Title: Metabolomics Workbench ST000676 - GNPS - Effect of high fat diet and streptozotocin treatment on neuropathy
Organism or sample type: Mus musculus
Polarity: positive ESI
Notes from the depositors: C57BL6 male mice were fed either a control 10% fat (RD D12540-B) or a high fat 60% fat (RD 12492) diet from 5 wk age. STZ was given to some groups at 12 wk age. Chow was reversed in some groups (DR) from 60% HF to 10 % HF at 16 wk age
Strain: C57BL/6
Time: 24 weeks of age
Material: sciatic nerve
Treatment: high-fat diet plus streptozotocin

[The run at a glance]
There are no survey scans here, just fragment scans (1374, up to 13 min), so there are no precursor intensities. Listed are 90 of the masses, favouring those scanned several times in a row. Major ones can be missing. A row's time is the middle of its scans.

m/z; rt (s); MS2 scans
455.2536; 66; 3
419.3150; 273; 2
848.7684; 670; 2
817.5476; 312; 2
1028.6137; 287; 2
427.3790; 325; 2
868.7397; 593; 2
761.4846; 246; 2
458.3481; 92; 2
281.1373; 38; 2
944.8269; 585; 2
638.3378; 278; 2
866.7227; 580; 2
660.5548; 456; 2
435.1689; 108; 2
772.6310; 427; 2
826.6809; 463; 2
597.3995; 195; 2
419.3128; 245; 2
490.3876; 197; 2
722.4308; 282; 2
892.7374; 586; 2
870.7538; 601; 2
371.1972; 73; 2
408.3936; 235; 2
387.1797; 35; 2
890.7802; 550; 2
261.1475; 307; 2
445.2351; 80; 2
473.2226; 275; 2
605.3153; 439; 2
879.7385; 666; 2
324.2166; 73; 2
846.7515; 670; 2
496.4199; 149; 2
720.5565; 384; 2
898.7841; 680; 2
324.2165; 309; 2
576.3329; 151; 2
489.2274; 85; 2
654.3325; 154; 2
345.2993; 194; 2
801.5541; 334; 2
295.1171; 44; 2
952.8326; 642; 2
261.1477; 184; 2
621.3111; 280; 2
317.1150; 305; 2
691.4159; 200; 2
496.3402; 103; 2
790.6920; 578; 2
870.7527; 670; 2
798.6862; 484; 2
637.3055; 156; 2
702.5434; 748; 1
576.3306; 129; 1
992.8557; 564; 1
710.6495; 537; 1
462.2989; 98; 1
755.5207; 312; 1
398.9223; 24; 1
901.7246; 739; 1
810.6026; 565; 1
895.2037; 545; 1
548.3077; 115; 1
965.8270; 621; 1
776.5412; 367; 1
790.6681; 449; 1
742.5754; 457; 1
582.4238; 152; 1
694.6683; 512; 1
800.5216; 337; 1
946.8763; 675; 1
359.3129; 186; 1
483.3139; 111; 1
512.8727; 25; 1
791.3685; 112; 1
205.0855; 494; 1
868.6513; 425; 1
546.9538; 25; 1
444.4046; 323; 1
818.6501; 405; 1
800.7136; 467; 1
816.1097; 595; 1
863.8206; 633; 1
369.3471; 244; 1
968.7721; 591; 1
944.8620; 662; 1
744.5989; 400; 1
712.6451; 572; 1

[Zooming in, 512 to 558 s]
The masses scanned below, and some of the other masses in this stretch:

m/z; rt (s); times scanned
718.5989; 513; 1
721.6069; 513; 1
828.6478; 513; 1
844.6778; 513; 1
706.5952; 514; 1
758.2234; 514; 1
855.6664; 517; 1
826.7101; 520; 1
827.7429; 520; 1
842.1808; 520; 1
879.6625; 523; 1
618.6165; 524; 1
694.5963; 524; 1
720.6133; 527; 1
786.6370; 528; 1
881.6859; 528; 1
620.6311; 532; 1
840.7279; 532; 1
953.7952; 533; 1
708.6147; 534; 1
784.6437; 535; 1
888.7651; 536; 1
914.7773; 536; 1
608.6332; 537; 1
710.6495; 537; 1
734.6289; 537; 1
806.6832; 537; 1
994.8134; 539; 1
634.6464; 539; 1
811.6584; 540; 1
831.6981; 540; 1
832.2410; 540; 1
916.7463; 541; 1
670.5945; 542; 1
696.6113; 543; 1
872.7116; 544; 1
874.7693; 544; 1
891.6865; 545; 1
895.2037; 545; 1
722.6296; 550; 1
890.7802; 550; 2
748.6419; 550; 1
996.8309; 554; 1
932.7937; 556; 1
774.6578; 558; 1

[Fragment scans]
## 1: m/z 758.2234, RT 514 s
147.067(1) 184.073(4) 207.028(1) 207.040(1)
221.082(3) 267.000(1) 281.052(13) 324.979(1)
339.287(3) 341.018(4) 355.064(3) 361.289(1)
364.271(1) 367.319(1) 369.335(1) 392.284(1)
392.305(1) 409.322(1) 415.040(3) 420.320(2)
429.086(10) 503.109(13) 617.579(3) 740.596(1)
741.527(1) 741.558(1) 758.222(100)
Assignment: Reads as siloxane background ion. (p = 0.95)

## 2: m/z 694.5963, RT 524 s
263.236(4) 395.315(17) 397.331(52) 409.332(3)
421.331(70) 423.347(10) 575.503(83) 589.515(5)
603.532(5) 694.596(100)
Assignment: C42H80NO6+; most likely C42H76O6 as [M+NH4]+. No structure assigned. (p = 0.97). Class: Glycerolipids.
Peak assignments:
694.596 = precursor
603.532 = C39H71O4+ (loss of C3H9NO2)
589.515 = C38H69O4+
575.503 = C37H67O4+
423.347 = C26H47O4+
421.331 = C26H45O4+
397.331 = C24H45O4+
395.315 = C24H43O4+
263.236 = C18H31O+

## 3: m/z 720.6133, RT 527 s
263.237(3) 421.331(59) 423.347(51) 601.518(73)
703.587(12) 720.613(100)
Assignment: C44H82NO6+; most likely C44H78O6 as [M+NH4]+. No structure assigned. (p = 0.99).
Peak assignments:
720.613 = precursor
703.587 = C44H79O6+ (loss of NH3)
601.518 = C39H69O4+
423.347 = C26H47O4+
421.331 = C26H45O4+
263.237 = C18H31O+

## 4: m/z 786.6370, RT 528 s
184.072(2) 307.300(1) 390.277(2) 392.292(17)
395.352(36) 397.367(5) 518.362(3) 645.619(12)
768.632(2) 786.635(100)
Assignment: Ion formula C45H89NO7P+; adduct and structure open. (p = 1.00). Class: Glycerophospholipids.
Peak assignments:
786.635 = precursor
645.619 = C43H81O3+
518.362 = C27H53NO6P+
397.367 = C25H49O3+
395.352 = C25H47O3+
184.072 = C5H15NO4P+

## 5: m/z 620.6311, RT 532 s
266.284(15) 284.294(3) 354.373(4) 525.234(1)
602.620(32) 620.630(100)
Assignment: Ion formula C41H82NO2+; adduct and structure open. (p = 1.00). Class: Sphingolipids.
Peak assignments:
620.630 = precursor
602.620 = C41H80NO+ (loss of H2O)
354.373 = C23H48NO+
284.294 = C18H38NO+
266.284 = C18H36N+

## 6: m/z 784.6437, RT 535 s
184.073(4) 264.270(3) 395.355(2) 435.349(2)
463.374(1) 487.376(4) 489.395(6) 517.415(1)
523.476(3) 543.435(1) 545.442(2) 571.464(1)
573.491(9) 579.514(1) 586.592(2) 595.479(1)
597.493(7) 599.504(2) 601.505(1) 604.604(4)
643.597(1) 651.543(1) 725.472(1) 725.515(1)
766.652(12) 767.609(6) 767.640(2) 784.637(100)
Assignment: Level 4: C49H86NO6+.
Peak assignments:
784.637 = precursor
767.640 = C49H85NO5+•
651.543 = C47H71O+
643.597 = C43H79O3+
604.604 = C40H78NO2+
601.505 = C38H67NO4+•
599.504 = C39H67O4+
595.479 = C35H65NO6+•
586.592 = C40H76NO+
579.514 = C40H67O2+
545.442 = C34H59NO4+•
523.476 = C36H61NO+•
517.415 = C32H55NO4+•
489.395 = C31H53O4+
487.376 = C31H51O4+
463.374 = C29H51O4+
395.355 = C28H45N+•
264.270 = C18H34N+

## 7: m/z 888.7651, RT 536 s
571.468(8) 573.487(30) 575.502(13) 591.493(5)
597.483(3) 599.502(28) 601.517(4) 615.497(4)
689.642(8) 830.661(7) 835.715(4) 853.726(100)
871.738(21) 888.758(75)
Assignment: C55H102NO7+; most likely C55H98O7 as [M+NH4]+. No structure assigned. (p = 0.90).
Peak assignments:
888.758 = precursor
871.738 = C55H99O7+ (loss of NH3)
853.726 = C55H97O6+ (loss of H2O + NH3)
835.715 = C55H95O5+ (loss of 2 H2O + NH3)
689.642 = C45H85O4+
599.502 = C39H67O4+
591.493 = C37H67O5+
575.502 = C37H67O4+
573.487 = C37H65O4+
571.468 = C37H63O4+

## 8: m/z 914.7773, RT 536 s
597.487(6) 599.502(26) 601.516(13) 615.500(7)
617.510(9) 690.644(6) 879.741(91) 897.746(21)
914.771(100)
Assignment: C57H104NO7+; most likely C57H100O7 as [M+NH4]+. No structure assigned. (p = 0.94).
Peak assignments:
914.771 = precursor
897.746 = C57H101O7+ (loss of NH3)
879.741 = C57H99O6+ (loss of H2O + NH3)
617.510 = C39H69O5+
615.500 = C39H67O5+
601.516 = C39H69O4+
599.502 = C39H67O4+
597.487 = C39H65O4+

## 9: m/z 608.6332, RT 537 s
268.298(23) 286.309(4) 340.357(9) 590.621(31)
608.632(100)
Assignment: C40H82NO2+; most likely C40H81NO2 as [M+H]+. No structure assigned. (p = 1.00).
Peak assignments:
608.632 = precursor
590.621 = C40H80NO+ (loss of H2O)
340.357 = C22H46NO+
286.309 = C18H40NO+
268.298 = C18H38N+

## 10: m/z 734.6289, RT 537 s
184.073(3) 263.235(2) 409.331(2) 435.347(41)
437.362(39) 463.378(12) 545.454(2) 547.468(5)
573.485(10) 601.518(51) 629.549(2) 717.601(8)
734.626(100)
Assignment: [M+NH4]+ of TG 42:3, C45H80O6 (rule-based lipid annotation). Sum composition; the individual chains are not resolved.
Peak assignments:
734.626 = precursor
717.601 = C45H81O6+ (loss of NH3)
601.518 = C39H69O4+
573.485 = C37H65O4+
547.468 = C35H63O4+
463.378 = C29H51O4+
437.362 = C27H49O4+
435.347 = C27H47O4+
263.235 = C18H31O+

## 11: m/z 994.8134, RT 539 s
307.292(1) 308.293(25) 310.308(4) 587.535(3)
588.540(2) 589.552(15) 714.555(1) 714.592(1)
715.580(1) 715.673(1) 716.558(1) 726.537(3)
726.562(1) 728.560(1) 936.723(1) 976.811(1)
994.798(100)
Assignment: C59H113NO8P+; most likely C59H112NO8P as [M+H]+. No structure assigned. (p = 0.84).
Peak assignments:
976.811 = C59H111NO7P+ (loss of H2O)
728.560 = C41H79NO7P+
726.537 = C41H77NO7P+
716.558 = C40H79NO7P+
589.552 = C39H73O3+
587.535 = C39H71O3+
310.308 = C20H40NO+
308.293 = C20H38NO+

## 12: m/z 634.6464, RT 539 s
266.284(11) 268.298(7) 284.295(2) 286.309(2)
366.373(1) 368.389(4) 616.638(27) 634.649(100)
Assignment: Ion formula C42H84NO2+; adduct and structure open. (p = 1.00).
Peak assignments:
634.649 = precursor
616.638 = C42H82NO+ (loss of H2O)
368.389 = C24H50NO+
286.309 = C18H40NO+
284.295 = C18H38NO+
268.298 = C18H38N+
266.284 = C18H36N+

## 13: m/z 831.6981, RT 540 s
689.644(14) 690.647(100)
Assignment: Tentative composition C47H96N2O7P+. Another ion of the same compound would help confirm this. (p = 0.61).
Peak assignments:
690.647 = C41H89NO4P+

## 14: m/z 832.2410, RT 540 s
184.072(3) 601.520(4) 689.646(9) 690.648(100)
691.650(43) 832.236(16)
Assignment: Reads as siloxane background ion. A better scan would help confirm this. (p = 0.93)

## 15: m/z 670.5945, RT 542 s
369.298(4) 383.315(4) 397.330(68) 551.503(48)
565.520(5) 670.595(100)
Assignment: C40H80NO6+; most likely C40H76O6 as [M+NH4]+. No structure assigned. (p = 0.97).
Peak assignments:
670.595 = precursor
551.503 = C35H67O4+
397.330 = C24H45O4+
383.315 = C23H43O4+
369.298 = C22H41O4+

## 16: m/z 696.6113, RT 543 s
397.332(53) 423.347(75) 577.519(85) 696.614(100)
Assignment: C42H82NO6+; most likely C42H78O6 as [M+NH4]+. No structure assigned. (p = 0.98). Class: Glycerolipids.
Peak assignments:
696.614 = precursor
577.519 = C37H69O4+
423.347 = C26H47O4+
397.332 = C24H45O4+

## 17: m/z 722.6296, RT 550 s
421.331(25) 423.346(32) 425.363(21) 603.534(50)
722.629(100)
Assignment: C44H84NO6+; most likely C44H80O6 as [M+NH4]+. No structure assigned. (p = 0.99).
Peak assignments:
722.629 = precursor
603.534 = C39H71O4+
425.363 = C26H49O4+
423.346 = C26H47O4+
421.331 = C26H45O4+

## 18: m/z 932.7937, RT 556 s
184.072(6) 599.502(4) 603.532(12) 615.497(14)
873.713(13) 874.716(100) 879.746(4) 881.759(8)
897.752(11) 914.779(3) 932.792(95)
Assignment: Neutral losses: H2O + NH3 to 897.752, C3H9N to 873.713.

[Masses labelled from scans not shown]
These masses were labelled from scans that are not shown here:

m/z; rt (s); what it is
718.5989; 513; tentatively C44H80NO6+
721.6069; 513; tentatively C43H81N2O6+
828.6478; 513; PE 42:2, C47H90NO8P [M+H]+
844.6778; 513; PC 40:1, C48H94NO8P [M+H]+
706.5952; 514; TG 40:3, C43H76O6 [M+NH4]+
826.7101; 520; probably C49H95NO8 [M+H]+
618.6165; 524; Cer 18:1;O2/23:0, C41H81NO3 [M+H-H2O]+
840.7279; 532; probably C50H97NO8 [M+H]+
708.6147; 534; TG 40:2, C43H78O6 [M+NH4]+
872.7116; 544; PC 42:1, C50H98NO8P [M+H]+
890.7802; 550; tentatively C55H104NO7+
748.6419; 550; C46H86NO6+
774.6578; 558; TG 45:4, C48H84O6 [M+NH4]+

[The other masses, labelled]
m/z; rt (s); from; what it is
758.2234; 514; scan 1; probably a siloxane background ion
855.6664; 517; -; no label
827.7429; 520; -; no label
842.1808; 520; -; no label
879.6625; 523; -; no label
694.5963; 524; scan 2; probably C42H76O6 [M+NH4]+
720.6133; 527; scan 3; probably C44H78O6 [M+NH4]+
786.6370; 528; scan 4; C45H89NO7P+
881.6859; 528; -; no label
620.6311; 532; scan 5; C41H82NO2+
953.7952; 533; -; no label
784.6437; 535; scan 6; C49H86NO6+
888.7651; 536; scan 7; probably C55H98O7 [M+NH4]+
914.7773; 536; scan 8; probably C57H100O7 [M+NH4]+
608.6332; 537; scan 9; probably C40H81NO2 [M+H]+
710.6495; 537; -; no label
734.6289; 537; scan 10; TG 42:3, C45H80O6 [M+NH4]+
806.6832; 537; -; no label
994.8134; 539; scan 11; probably C59H112NO8P [M+H]+
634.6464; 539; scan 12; C42H84NO2+
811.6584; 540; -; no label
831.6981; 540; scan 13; tentatively C47H96N2O7P+
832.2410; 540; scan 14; probably a siloxane background ion
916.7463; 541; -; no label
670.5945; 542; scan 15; probably C40H76O6 [M+NH4]+
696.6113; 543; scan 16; probably C42H78O6 [M+NH4]+
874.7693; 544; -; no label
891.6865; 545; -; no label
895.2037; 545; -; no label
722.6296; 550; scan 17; probably C44H80O6 [M+NH4]+
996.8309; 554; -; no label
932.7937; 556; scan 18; no label